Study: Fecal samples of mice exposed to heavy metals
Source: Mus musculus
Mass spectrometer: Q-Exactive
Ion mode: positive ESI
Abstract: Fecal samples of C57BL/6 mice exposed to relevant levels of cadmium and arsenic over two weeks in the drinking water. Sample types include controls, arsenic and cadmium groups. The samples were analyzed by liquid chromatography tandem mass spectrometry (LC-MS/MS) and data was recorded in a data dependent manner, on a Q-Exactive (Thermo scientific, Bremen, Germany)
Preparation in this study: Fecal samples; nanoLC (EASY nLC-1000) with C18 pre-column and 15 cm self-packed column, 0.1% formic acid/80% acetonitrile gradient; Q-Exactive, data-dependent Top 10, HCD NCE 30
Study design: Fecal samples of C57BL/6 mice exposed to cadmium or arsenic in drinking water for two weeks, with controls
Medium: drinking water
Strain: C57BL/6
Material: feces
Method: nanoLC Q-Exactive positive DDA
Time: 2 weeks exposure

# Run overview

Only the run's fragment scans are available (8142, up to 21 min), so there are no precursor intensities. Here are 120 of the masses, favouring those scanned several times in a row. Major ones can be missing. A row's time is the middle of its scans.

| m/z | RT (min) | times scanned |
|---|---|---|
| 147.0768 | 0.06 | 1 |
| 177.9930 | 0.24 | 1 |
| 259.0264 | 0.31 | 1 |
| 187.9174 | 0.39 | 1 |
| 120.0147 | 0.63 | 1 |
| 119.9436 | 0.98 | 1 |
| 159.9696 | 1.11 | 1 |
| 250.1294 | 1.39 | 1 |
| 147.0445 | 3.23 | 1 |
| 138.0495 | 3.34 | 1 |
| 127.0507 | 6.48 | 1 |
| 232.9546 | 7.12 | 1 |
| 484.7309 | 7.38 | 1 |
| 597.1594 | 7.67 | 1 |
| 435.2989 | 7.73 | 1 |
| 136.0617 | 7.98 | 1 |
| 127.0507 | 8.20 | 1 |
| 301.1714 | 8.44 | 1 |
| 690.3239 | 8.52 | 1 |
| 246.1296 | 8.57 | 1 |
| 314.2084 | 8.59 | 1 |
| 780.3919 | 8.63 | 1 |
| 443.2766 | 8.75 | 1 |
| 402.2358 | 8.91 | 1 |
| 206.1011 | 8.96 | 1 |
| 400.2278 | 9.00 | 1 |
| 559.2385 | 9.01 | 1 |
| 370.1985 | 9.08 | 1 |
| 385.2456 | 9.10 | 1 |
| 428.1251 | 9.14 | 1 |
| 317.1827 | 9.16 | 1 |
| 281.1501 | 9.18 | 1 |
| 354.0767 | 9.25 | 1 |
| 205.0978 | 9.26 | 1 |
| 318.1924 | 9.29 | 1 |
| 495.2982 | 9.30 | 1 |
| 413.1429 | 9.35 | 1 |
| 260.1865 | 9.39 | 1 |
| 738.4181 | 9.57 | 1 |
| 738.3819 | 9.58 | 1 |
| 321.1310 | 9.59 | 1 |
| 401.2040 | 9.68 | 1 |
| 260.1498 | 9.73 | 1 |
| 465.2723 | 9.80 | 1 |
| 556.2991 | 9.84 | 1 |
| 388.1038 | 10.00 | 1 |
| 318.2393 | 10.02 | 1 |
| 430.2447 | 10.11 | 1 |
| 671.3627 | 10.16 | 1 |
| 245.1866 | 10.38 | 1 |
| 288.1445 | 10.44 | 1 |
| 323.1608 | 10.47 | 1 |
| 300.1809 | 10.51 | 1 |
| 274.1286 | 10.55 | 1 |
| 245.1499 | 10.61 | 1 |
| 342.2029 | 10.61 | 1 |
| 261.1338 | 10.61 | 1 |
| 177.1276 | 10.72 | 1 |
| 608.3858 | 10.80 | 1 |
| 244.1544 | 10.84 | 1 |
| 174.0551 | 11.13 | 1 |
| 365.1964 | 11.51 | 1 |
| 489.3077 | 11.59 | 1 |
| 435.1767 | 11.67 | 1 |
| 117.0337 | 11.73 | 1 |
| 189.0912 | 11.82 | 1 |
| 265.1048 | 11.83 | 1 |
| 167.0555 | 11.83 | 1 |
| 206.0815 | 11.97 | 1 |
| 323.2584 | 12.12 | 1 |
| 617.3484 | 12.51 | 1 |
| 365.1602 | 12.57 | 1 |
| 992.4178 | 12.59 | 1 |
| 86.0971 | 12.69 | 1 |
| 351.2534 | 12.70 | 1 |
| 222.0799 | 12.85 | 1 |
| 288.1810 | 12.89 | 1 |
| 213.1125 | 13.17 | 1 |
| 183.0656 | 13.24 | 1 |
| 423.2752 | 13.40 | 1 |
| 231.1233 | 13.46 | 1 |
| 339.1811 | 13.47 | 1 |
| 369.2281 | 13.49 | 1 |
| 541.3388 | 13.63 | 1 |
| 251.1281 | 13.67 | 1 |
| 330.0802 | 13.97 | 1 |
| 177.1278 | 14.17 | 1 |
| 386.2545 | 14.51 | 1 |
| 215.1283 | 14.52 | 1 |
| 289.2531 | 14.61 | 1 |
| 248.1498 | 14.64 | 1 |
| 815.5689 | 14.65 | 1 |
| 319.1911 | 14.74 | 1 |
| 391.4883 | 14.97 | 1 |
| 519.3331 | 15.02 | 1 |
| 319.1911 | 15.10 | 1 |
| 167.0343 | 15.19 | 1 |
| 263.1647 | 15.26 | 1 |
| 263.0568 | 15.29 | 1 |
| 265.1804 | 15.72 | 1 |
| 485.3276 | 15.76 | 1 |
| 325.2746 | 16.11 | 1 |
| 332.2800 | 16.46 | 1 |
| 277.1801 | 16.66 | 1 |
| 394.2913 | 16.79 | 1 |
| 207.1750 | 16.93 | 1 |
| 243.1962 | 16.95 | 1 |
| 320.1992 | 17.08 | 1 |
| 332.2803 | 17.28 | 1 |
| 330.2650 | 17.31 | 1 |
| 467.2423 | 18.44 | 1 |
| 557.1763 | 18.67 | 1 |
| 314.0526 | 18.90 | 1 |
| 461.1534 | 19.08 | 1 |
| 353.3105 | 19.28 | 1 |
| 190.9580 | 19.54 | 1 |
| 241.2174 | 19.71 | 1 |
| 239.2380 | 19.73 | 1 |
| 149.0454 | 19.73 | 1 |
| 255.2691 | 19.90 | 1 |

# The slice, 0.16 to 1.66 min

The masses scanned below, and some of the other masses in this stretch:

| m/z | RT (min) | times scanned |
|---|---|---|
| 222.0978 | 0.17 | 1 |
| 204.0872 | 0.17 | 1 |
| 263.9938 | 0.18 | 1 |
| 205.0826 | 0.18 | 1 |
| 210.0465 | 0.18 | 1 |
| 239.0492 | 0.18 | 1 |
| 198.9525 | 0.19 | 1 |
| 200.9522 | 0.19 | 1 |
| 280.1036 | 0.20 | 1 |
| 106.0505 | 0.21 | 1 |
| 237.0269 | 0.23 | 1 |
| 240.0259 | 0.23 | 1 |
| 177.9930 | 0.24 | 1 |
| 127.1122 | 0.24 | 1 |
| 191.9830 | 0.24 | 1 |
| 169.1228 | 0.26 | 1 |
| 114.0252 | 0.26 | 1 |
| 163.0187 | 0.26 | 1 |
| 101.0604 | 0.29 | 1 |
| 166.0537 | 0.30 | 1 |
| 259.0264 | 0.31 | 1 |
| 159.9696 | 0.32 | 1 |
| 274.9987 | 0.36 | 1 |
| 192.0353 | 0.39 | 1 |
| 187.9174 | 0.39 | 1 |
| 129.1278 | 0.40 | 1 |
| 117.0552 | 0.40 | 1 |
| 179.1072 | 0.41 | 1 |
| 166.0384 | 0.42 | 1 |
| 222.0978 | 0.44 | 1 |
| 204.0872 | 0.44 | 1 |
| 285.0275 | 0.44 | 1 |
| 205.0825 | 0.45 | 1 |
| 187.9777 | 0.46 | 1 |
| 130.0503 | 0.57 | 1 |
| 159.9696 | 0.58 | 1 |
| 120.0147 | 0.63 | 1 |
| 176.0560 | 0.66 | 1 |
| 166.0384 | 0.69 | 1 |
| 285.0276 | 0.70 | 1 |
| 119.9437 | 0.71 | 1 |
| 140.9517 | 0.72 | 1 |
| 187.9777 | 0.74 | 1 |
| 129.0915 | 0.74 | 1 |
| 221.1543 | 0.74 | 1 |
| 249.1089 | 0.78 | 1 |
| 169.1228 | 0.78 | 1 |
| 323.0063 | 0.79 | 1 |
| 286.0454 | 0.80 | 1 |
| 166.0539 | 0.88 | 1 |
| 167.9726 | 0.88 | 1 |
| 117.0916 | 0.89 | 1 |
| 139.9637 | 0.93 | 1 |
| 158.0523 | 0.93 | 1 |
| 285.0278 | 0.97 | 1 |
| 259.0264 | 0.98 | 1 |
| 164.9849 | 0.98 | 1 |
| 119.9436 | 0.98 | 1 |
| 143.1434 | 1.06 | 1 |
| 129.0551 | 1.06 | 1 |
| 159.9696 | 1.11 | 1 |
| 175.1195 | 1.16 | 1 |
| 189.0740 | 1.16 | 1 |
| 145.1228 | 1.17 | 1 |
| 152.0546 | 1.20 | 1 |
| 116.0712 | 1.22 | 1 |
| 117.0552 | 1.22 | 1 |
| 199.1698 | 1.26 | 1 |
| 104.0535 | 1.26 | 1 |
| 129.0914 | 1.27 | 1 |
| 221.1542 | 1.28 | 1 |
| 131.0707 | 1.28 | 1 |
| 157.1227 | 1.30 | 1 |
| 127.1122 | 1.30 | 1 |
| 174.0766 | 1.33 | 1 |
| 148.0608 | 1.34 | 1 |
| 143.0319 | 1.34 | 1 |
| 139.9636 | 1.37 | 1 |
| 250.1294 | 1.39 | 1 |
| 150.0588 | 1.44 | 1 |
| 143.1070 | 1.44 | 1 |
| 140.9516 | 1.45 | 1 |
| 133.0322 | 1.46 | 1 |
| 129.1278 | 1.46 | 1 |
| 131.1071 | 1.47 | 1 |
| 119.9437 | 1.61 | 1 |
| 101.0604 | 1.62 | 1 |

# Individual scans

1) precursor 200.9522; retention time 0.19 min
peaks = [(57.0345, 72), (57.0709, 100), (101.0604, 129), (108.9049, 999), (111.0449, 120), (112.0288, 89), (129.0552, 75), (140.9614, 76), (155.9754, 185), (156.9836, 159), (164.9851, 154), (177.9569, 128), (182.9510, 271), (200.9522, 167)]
Not annotated.

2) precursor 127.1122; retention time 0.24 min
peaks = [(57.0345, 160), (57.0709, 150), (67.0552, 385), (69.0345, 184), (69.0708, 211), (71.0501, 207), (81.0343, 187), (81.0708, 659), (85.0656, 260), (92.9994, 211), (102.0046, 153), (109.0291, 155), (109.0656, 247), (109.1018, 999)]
Likely formula C8H14O ([M+H]+, ion C8H15O+).
Assigned peaks:
  57.0345 C3H5O+ loss of C5H10
  57.0709 C4H9+ loss of C4H6O
  67.0552 C5H7+ loss of C3H8O
  69.0345 C4H5O+ loss of C4H10
  69.0708 C5H9+ loss of C3H6O
  71.0501 C4H7O+ loss of C4H8
  81.0708 C6H9+ loss of C2H6O
  85.0656 C5H9O+ loss of C3H6
  109.1018 C8H13+ loss of H2O

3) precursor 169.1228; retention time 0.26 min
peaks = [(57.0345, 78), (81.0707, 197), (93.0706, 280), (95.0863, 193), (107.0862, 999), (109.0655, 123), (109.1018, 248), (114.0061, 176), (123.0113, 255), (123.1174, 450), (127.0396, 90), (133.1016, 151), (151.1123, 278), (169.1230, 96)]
Likely formula C10H16O2 ([M+H]+, ion C10H17O2+).
Assigned peaks:
  57.0345 C3H5O+ loss of C7H12O
  81.0707 C6H9+ loss of C4H8O2
  93.0706 C7H9+ loss of C3H8O2
  95.0863 C7H11+ loss of C3H6O2
  107.0862 C8H11+ loss of C2H6O2
  109.0655 C7H9O+ loss of C3H8O
  109.1018 C8H13+ loss of C2H4O2
  123.1174 C9H15+ loss of CH2O2
  133.1016 C10H13+ loss of 2 H2O
  151.1123 C10H15O+ loss of H2O
  169.1230 precursor

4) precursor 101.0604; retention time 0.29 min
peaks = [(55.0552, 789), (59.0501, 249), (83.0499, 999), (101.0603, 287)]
Ion formula C5H9O2+; adduct and structure open. Likely class: Lactones. Possibly formed in the source.
Assigned peaks:
  55.0552 C4H7+ loss of CH2O2
  59.0501 C3H7O+ loss of C2H2O
  83.0499 C5H7O+ loss of H2O
  101.0603 precursor

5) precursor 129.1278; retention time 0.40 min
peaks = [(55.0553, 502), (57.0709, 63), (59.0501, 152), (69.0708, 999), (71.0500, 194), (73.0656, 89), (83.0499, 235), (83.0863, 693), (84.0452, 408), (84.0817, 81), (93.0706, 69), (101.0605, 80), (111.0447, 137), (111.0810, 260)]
Likely formula C8H16O ([M+H]+, ion C8H17O+).
Assigned peaks:
  55.0553 C4H7+ loss of C4H10O
  57.0709 C4H9+ loss of C4H8O
  59.0501 C3H7O+ loss of C5H10
  69.0708 C5H9+ loss of C3H8O
  71.0500 C4H7O+ loss of C4H10
  73.0656 C4H9O+ loss of C4H8
  83.0863 C6H11+ loss of C2H6O
Candidates for C8H16O [M+H]+, with the chance of each:
  1-Octen-3-ol, C=CC(O)CCCCC, p=0.11
  3,4-dimethylhexanal, CCC(C)C(C)CC=O, p=0.03
  none of these, p=0.86

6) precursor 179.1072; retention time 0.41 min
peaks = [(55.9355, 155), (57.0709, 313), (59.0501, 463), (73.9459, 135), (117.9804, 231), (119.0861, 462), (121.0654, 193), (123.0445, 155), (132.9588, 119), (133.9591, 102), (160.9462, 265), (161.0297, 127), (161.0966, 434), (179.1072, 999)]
Likely formula C11H14O2 ([M+H]+, ion C11H15O2+).
Assigned peaks:
  57.0709 C4H9+ loss of C7H6O2
  59.0501 C3H7O+ loss of C8H8O
  119.0861 C9H11+ loss of C2H4O2
  121.0654 C8H9O+ loss of C3H6O
  123.0445 C7H7O2+ loss of C4H8
  161.0966 C11H13O+ loss of H2O
  179.1072 precursor
Candidates for C11H14O2 [M+H]+, with the chance of each:
  4-tert-Butylbenzoic acid, CC(C)(C)c1ccc(C(=O)O)cc1, p=0.13
  none of these, p=0.87

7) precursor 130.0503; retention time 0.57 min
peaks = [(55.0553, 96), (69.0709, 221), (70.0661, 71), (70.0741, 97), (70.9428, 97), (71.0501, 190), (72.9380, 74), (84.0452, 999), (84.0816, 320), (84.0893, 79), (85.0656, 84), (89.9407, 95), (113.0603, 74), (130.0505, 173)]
Ion formula C5H8NO3+; adduct and structure open.
Assigned peaks:
  55.0553 C4H7+ loss of CHNO3
  71.0501 C4H7O+ loss of CHNO2
  84.0452 C4H6NO+ loss of CH2O2
  130.0505 precursor
Candidates, with the chance of each:
  Pyroglutamic acid, O=C1CCC(C(=O)O)N1 as [M+H]+, p=0.23
  glutamic acid, NC(CCC(=O)O)C(=O)O as [M+H-H2O]+, p=0.16
  4-hydroxy-2,3-dihydro-1H-pyrrole-2-carboxylic acid, O=C(O)C1CC(O)=CN1 as [M+H]+, p=0.06
  none of these, p=0.55

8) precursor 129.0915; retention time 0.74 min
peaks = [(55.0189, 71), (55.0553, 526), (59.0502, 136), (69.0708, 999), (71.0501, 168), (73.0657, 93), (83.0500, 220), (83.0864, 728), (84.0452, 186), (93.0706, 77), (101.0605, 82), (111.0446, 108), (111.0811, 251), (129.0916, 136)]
Likely formula C7H12O2 ([M+H]+, ion C7H13O2+).
Assigned peaks:
  55.0189 C3H3O+ loss of C4H10O
  55.0553 C4H7+ loss of C3H6O2
  59.0502 C3H7O+ loss of C4H6O
  69.0708 C5H9+ loss of C2H4O2
  71.0501 C4H7O+ loss of C3H6O
  73.0657 C4H9O+ loss of C3H4O
  83.0500 C5H7O+ loss of C2H6O
  83.0864 C6H11+ loss of CH2O2
  93.0706 C7H9+ loss of 2 H2O
  101.0605 C5H9O2+ loss of C2H4
  111.0811 C7H11O+ loss of H2O
  129.0916 precursor

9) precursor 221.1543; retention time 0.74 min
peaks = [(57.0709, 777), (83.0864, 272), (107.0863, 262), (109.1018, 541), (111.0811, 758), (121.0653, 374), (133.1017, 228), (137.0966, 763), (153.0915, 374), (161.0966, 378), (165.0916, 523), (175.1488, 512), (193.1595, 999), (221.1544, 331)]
Ion formula C14H21O2+; adduct and structure open.
Assigned peaks:
  57.0709 C4H9+ loss of C10H12O2
  83.0864 C6H11+ loss of C8H10O2
  107.0863 C8H11+ loss of C6H10O2
  109.1018 C8H13+ loss of C6H8O2
  111.0811 C7H11O+ loss of C7H10O
  121.0653 C8H9O+ loss of C6H12O
  133.1017 C10H13+ loss of C4H8O2
  137.0966 C9H13O+ loss of C5H8O
  153.0915 C9H13O2+ loss of C5H8
  161.0966 C11H13O+ loss of C3H8O
  165.0916 C10H13O2+ loss of C4H8
  175.1488 C13H19+ loss of CH2O2
  193.1595 C13H21O+ loss of CO
  221.1544 precursor

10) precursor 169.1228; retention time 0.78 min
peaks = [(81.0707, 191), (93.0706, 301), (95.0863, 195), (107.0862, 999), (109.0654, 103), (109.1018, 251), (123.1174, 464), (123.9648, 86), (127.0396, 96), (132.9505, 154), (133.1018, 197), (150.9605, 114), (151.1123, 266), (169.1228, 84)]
Likely formula C10H16O2 ([M+H]+, ion C10H17O2+).
Assigned peaks:
  81.0707 C6H9+ loss of C4H8O2
  93.0706 C7H9+ loss of C3H8O2
  95.0863 C7H11+ loss of C3H6O2
  107.0862 C8H11+ loss of C2H6O2
  109.0654 C7H9O+ loss of C3H8O
  109.1018 C8H13+ loss of C2H4O2
  123.1174 C9H15+ loss of CH2O2
  133.1018 C10H13+ loss of 2 H2O
  151.1123 C10H15O+ loss of H2O
  169.1228 precursor

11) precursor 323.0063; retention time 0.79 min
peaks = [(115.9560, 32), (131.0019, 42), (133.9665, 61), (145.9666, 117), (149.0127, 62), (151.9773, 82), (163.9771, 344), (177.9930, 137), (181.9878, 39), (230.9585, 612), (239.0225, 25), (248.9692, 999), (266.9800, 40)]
Likely inorganic or metal-containing ion.

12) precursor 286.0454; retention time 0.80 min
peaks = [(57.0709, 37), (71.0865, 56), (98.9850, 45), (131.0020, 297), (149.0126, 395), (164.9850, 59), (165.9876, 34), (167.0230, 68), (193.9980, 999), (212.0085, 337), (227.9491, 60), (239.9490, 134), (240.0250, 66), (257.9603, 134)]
Likely metal adduct ion.

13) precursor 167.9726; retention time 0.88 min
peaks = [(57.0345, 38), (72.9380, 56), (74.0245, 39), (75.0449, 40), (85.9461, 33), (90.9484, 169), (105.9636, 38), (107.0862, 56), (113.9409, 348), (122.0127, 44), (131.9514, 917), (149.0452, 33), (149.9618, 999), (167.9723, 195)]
Likely inorganic or metal-containing ion.

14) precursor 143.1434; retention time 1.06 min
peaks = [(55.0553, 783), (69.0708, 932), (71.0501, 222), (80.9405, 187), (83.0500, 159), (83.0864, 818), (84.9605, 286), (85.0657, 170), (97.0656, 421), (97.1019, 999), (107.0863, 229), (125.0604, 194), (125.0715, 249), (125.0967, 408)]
Likely formula C9H18O ([M+H]+, ion C9H19O+).
Assigned peaks:
  55.0553 C4H7+ loss of C5H12O
  69.0708 C5H9+ loss of C4H10O
  71.0501 C4H7O+ loss of C5H12
  83.0864 C6H11+ loss of C3H8O
  85.0657 C5H9O+ loss of C4H10
  97.1019 C7H13+ loss of C2H6O

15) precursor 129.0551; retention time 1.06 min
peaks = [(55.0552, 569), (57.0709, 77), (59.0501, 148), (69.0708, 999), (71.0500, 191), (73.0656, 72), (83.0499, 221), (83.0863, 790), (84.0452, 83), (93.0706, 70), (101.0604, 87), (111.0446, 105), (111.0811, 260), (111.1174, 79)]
Ion formula C6H9O3+; adduct and structure open. Possibly formed in the source.
Assigned peaks:
  55.0552 C4H7+ loss of C2H2O3
  57.0709 C4H9+ loss of C2O3
  59.0501 C3H7O+ loss of C3H2O2
  71.0500 C4H7O+ loss of C2H2O2
  73.0656 C4H9O+ loss of C2O2
  83.0499 C5H7O+ loss of CH2O2
  101.0604 C5H9O2+ loss of CO
  111.0446 C6H7O2+ loss of H2O

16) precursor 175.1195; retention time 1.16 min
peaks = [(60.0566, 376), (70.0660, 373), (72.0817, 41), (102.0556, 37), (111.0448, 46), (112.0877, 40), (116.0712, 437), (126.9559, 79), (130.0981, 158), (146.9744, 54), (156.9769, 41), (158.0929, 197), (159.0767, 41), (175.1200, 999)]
[M+H]+ of C6H14N4O2. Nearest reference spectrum Arginine, N=C(N)NCCCC(N)C(=O)O; the fit is partial, so an isomer is as likely.
Assigned peaks:
  70.0660 C4H8N+ loss of C2H7N3O2
  72.0817 C4H10N+ loss of C2H5N3O2
  112.0877 C5H10N3+ loss of CH5NO2
  116.0712 C5H10NO2+ loss of CH5N3
  130.0981 C5H12N3O+ loss of CH3NO
  158.0929 C6H12N3O2+ loss of NH3
  175.1200 precursor

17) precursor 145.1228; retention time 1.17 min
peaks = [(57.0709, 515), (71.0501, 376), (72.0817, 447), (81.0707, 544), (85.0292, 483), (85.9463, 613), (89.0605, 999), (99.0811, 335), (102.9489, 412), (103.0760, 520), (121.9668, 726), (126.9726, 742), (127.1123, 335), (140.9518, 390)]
Likely formula C8H16O2 ([M+H]+, ion C8H17O2+).
Assigned peaks:
  57.0709 C4H9+ loss of C4H8O2
  71.0501 C4H7O+ loss of C4H10O
  81.0707 C6H9+
  99.0811 C6H11O+ loss of C2H6O
  103.0760 C5H11O2+ loss of C3H6
  127.1123 C8H15O+ loss of H2O
Candidates for C8H16O2 [M+H]+, with the chance of each:
  octanoate, CCCCCCCC(=O)O, p=0.24
  6-Methylheptanoic acid, CC(C)CCCCC(=O)O, p=0.04
  none of these, p=0.72

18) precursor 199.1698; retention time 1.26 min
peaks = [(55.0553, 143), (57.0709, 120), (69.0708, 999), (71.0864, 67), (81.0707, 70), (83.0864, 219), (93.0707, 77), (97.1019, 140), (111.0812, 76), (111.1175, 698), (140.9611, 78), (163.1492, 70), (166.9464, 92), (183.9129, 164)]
Ion formula C12H23O2+; adduct and structure open.
Assigned peaks:
  55.0553 C4H7+ loss of C8H16O2
  57.0709 C4H9+ loss of C8H14O2
  69.0708 C5H9+ loss of C7H14O2
  71.0864 C5H11+ loss of C7H12O2
  81.0707 C6H9+ loss of C6H14O2
  83.0864 C6H11+ loss of C6H12O2
  93.0707 C7H9+
  97.1019 C7H13+ loss of C5H10O2
  111.0812 C7H11O+ loss of C5H12O
  111.1175 C8H15+ loss of C4H8O2
  163.1492 C12H19+ loss of 2 H2O

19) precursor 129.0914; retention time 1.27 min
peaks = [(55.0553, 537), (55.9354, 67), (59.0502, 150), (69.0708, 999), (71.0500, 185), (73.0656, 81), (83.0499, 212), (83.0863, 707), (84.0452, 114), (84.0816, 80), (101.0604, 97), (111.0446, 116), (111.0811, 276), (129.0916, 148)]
Likely formula C7H12O2 ([M+H]+, ion C7H13O2+).
Assigned peaks:
  55.0553 C4H7+ loss of C3H6O2
  59.0502 C3H7O+ loss of C4H6O
  69.0708 C5H9+ loss of C2H4O2
  71.0500 C4H7O+ loss of C3H6O
  73.0656 C4H9O+ loss of C3H4O
  83.0499 C5H7O+ loss of C2H6O
  83.0863 C6H11+ loss of CH2O2
  101.0604 C5H9O2+ loss of C2H4
  111.0811 C7H11O+ loss of H2O
  129.0916 precursor

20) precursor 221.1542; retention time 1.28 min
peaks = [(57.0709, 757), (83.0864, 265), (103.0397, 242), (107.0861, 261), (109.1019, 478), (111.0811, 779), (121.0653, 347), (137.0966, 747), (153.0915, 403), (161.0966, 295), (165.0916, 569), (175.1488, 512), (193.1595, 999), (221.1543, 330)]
Ion formula C14H21O2+; adduct and structure open.
Assigned peaks:
  57.0709 C4H9+ loss of C10H12O2
  83.0864 C6H11+ loss of C8H10O2
  107.0861 C8H11+ loss of C6H10O2
  109.1019 C8H13+ loss of C6H8O2
  111.0811 C7H11O+ loss of C7H10O
  121.0653 C8H9O+ loss of C6H12O
  137.0966 C9H13O+ loss of C5H8O
  153.0915 C9H13O2+ loss of C5H8
  161.0966 C11H13O+ loss of C3H8O
  165.0916 C10H13O2+ loss of C4H8
  175.1488 C13H19+ loss of CH2O2
  193.1595 C13H21O+ loss of CO
  221.1543 precursor

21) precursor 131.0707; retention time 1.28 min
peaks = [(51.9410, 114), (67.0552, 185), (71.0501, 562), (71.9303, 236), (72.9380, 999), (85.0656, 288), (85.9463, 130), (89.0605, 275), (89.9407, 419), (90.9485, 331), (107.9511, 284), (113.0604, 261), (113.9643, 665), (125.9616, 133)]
Likely formula C6H10O3 ([M+H]+, ion C6H11O3+). Much of the strong signal is not assigned to this ion.

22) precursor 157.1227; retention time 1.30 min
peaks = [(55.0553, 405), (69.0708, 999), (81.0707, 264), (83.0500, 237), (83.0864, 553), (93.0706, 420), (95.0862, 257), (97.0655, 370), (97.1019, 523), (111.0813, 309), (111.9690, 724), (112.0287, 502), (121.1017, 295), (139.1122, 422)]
Likely formula C9H16O2 ([M+H]+, ion C9H17O2+).
Assigned peaks:
  55.0553 C4H7+ loss of C5H10O2
  69.0708 C5H9+ loss of C4H8O2
  81.0707 C6H9+ loss of C3H8O2
  83.0500 C5H7O+ loss of C4H10O
  83.0864 C6H11+ loss of C3H6O2
  93.0706 C7H9+
  95.0862 C7H11+ loss of C2H6O2
  97.0655 C6H9O+ loss of C3H8O
  97.1019 C7H13+ loss of C2H4O2
  111.0813 C7H11O+ loss of C2H6O
  121.1017 C9H13+ loss of 2 H2O
  139.1122 C9H15O+ loss of H2O
Candidates for C9H16O2 [M+H]+, with the chance of each:
  Hept-trans-2-en-1-yl acetate, CCCCC=CCOC(C)=O, p=0.06
  hex-2-en-1-yl propanoate, CCCC=CCOC(=O)CC, p=0.05
  Delta-nonalactone, CCCCC1CCCC(=O)O1, p=0.05
  Allyl hexanoate, C=CCOC(=O)CCCCC, p=0.03
  none of these, p=0.81

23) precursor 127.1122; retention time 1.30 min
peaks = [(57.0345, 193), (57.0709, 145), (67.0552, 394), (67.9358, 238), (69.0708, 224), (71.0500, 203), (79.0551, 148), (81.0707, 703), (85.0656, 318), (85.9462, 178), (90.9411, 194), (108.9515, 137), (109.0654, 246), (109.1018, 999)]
Likely formula C8H14O ([M+H]+, ion C8H15O+).
Assigned peaks:
  57.0345 C3H5O+ loss of C5H10
  57.0709 C4H9+ loss of C4H6O
  67.0552 C5H7+ loss of C3H8O
  69.0708 C5H9+ loss of C3H6O
  71.0500 C4H7O+ loss of C4H8
  79.0551 C6H7+
  81.0707 C6H9+ loss of C2H6O
  85.0656 C5H9O+ loss of C3H6
  109.1018 C8H13+ loss of H2O

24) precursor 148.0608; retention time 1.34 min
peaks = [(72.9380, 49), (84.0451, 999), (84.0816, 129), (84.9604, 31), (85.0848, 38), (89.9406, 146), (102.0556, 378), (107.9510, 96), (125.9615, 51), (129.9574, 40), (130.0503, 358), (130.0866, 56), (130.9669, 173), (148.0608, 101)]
[M+H]+ of C5H9NO4: glutamic acid, NC(CCC(=O)O)C(=O)O.
Assigned peaks:
  84.0451 C4H6NO+ loss of CH2O2 + H2O
  102.0556 C4H8NO2+ loss of CH2O2
  130.0503 C5H8NO3+ loss of H2O
  148.0608 precursor
Candidates for C5H9NO4 [M+H]+, with the chance of each:
  glutamic acid, NC(CCC(=O)O)C(=O)O, p=0.91
  none of these, p=0.09

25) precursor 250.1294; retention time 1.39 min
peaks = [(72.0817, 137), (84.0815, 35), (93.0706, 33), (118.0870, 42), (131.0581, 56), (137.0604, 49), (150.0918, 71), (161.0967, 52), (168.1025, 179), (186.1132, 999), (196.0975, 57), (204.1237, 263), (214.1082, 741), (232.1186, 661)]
Likely formula C10H19NO6 ([M+H]+, ion C10H20NO6+).
Assigned peaks:
  72.0817 C4H10N+ loss of C6H10O6
  118.0870 C5H12NO2+ loss of C5H8O4
  137.0604 C8H9O2+
  150.0918 C9H12NO+
  168.1025 C9H14NO2+
  186.1132 C9H16NO3+ loss of CH2O2 + H2O
  196.0975 C10H14NO3+ loss of 3 H2O
  204.1237 C9H18NO4+ loss of CH2O2
  214.1082 C10H16NO4+ loss of 2 H2O
  232.1186 C10H18NO5+ loss of H2O
Candidates for C10H19NO6 [M+H]+, with the chance of each:
  CC(C)C(NCC1(O)OCC(O)C1O)C(=O)O (in silico), p=0.14
  CC(C)C(NCC(=O)C(O)C(O)CO)C(=O)O, p=0.13
  O=C(O)CCCCNCC1(O)OCC(O)C1O, p=0.04
  none of these, p=0.69

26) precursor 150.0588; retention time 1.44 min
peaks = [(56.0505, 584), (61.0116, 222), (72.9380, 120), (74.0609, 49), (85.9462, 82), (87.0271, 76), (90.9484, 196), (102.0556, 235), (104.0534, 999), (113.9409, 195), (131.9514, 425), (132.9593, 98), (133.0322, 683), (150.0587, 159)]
C5H11NO2S, [M+H]+: Methionine or an isomer (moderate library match). CSCCC(N)C(=O)O.
Assigned peaks:
  56.0505 C3H6N+ loss of C2H6O2S
  61.0116 C2H5S+ loss of C3H7NO2
  74.0609 C3H8NO+ loss of C2H4OS
  87.0271 C4H7S+ loss of CH5NO2
  102.0556 C4H8NO2+ loss of CH4S
  104.0534 C4H10NS+ loss of CH2O2
  133.0322 C5H9O2S+ loss of NH3
  150.0587 precursor

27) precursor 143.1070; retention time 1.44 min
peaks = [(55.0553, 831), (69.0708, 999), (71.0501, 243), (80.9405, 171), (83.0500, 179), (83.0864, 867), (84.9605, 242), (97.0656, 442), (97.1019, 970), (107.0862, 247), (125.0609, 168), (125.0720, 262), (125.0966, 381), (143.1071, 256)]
Likely formula C8H14O2 ([M+H]+, ion C8H15O2+).
Assigned peaks:
  55.0553 C4H7+ loss of C4H8O2
  69.0708 C5H9+ loss of C3H6O2
  71.0501 C4H7O+ loss of C4H8O
  83.0500 C5H7O+ loss of C3H8O
  83.0864 C6H11+ loss of C2H4O2
  97.0656 C6H9O+ loss of C2H6O
  97.1019 C7H13+ loss of CH2O2
  107.0862 C8H11+ loss of 2 H2O
  125.0966 C8H13O+ loss of H2O
  143.1071 precursor

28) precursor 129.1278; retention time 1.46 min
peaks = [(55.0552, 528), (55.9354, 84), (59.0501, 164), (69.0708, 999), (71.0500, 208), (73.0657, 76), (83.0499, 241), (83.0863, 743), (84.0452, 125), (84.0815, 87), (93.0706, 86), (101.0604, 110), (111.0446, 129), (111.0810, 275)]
Likely formula C8H16O ([M+H]+, ion C8H17O+).
Assigned peaks:
  55.0552 C4H7+ loss of C4H10O
  59.0501 C3H7O+ loss of C5H10
  69.0708 C5H9+ loss of C3H8O
  71.0500 C4H7O+ loss of C4H10
  73.0657 C4H9O+ loss of C4H8
  83.0863 C6H11+ loss of C2H6O
Candidates for C8H16O [M+H]+, with the chance of each:
  1-Octen-3-ol, C=CC(O)CCCCC, p=0.11
  3,4-dimethylhexanal, CCC(C)C(C)CC=O, p=0.03
  none of these, p=0.86

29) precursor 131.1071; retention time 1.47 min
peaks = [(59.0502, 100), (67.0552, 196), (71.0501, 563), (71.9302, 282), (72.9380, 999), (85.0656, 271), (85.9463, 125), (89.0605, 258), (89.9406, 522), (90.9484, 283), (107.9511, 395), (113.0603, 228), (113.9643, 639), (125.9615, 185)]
Likely formula C7H14O2 ([M+H]+, ion C7H15O2+). Much of the strong signal is not assigned to this ion.

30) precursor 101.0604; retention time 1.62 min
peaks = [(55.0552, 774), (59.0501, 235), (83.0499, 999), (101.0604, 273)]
Ion formula C5H9O2+; adduct and structure open. Possibly formed in the source.
Assigned peaks:
  55.0552 C4H7+ loss of CH2O2
  59.0501 C3H7O+ loss of C2H2O
  83.0499 C5H7O+ loss of H2O
  101.0604 precursor

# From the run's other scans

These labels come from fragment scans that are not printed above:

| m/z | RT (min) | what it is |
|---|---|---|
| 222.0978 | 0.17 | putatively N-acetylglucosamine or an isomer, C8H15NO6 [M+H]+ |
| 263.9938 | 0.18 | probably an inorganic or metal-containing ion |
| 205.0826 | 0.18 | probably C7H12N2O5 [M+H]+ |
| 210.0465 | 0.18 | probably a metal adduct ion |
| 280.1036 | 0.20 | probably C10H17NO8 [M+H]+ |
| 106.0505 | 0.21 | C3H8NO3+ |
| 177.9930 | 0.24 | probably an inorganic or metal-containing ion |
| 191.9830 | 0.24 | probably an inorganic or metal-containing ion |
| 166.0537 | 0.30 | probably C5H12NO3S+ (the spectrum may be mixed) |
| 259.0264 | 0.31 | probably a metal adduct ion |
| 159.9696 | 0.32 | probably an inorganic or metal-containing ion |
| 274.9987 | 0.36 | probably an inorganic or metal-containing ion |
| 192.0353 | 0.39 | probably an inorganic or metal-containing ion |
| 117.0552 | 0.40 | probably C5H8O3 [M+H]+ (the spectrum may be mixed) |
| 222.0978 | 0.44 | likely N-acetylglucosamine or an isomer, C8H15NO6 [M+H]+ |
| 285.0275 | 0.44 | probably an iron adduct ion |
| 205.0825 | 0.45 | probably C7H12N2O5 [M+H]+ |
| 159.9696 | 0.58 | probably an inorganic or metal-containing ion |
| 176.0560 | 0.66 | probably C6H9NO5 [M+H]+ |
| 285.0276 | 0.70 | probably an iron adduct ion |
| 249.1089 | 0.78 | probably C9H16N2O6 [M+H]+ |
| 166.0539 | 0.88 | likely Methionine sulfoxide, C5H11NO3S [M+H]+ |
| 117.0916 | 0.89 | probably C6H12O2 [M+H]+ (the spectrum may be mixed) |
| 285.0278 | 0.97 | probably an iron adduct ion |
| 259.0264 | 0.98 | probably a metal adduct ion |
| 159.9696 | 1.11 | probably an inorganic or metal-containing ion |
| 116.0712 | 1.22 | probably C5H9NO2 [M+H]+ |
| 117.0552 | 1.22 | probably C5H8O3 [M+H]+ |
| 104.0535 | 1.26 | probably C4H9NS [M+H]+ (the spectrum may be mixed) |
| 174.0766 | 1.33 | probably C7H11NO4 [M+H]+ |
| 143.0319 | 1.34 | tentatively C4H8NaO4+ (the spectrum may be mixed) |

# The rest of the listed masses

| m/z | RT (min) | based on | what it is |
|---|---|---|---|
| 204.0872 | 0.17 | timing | probably [M+H-H2O]+ of the molecule that gives 222.0978 (putatively N-acetylglucosamine or an isomer) |
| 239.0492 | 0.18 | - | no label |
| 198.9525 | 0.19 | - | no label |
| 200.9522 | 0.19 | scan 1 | no label |
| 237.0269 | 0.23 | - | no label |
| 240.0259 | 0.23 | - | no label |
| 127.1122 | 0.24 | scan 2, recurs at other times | probably C8H14O [M+H]+ (perhaps background, or a peak's tail) |
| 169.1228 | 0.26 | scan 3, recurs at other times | probably C10H16O2 [M+H]+ (perhaps background, or a peak's tail) |
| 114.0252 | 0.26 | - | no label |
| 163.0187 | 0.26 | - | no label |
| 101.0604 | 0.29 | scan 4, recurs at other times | C5H9O2+ (perhaps background, or a peak's tail) |
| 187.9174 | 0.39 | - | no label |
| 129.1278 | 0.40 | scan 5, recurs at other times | probably C8H16O [M+H]+ (perhaps background, or a peak's tail) |
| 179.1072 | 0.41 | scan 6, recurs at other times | probably C11H14O2 [M+H]+ (perhaps background, or a peak's tail) |
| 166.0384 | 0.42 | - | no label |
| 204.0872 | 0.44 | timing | probably [M+H-H2O]+ of the molecule that gives 222.0978 (likely N-acetylglucosamine or an isomer) |
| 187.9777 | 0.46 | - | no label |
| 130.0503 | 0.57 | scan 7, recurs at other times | C5H8NO3+ (perhaps background, or a peak's tail) |
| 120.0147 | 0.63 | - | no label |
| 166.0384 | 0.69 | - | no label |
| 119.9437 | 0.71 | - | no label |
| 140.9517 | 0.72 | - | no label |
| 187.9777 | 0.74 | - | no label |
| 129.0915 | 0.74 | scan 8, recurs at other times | probably C7H12O2 [M+H]+ (perhaps background, or a peak's tail) |
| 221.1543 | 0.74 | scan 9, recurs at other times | C14H21O2+ (perhaps background, or a peak's tail) |
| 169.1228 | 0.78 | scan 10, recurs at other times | probably C10H16O2 [M+H]+ (perhaps background, or a peak's tail) |
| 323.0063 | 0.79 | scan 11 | probably an inorganic or metal-containing ion |
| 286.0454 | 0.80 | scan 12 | probably a metal adduct ion |
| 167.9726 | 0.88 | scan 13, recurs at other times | probably an inorganic or metal-containing ion (perhaps background, or a peak's tail) |
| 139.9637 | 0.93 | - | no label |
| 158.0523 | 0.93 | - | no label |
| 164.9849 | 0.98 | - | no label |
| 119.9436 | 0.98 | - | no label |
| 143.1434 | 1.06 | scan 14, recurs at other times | probably C9H18O [M+H]+ (perhaps background, or a peak's tail) |
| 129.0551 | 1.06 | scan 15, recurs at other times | C6H9O3+ (perhaps background, or a peak's tail) |
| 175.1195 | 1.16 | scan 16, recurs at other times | tentatively Arginine or an isomer, C6H14N4O2 [M+H]+ (perhaps background, or a peak's tail) |
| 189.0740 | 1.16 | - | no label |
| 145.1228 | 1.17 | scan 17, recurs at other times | probably C8H16O2 [M+H]+ (perhaps background, or a peak's tail) |
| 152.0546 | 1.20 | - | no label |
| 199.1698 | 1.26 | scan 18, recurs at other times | C12H23O2+ (perhaps background, or a peak's tail) |
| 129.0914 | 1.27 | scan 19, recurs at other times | probably C7H12O2 [M+H]+ (perhaps background, or a peak's tail) |
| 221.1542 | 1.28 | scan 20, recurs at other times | C14H21O2+ (perhaps background, or a peak's tail) |
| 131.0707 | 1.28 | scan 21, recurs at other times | probably C6H10O3 [M+H]+ (the spectrum may be mixed) (perhaps background, or a peak's tail) |
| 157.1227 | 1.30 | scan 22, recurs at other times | probably C9H16O2 [M+H]+ (perhaps background, or a peak's tail) |
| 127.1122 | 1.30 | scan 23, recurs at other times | probably C8H14O [M+H]+ (perhaps background, or a peak's tail) |
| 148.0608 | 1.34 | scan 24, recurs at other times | glutamic acid, C5H9NO4 [M+H]+ (perhaps background, or a peak's tail) |
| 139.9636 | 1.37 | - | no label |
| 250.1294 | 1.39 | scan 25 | probably C10H19NO6 [M+H]+ |
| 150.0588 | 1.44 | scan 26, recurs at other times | tentatively Methionine or an isomer, C5H11NO2S [M+H]+ (perhaps background, or a peak's tail) |
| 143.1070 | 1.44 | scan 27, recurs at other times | probably C8H14O2 [M+H]+ (perhaps background, or a peak's tail) |
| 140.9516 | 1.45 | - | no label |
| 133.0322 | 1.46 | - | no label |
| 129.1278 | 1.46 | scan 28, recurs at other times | probably C8H16O [M+H]+ (perhaps background, or a peak's tail) |
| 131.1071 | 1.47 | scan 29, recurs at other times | probably C7H14O2 [M+H]+ (the spectrum may be mixed) (perhaps background, or a peak's tail) |
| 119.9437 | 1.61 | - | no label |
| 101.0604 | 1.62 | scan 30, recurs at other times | C5H9O2+ (perhaps background, or a peak's tail) |

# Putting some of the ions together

- At 0.17 min, 2 masses probably come from one molecule, putatively N-acetylglucosamine or an isomer (C8H15NO6): 222.0978 [M+H]+ and 204.0872 [M+H-H2O]+.
- At 0.44 min, 2 masses probably come from one molecule, likely N-acetylglucosamine or an isomer (C8H15NO6): 222.0978 [M+H]+ and 204.0872 [M+H-H2O]+.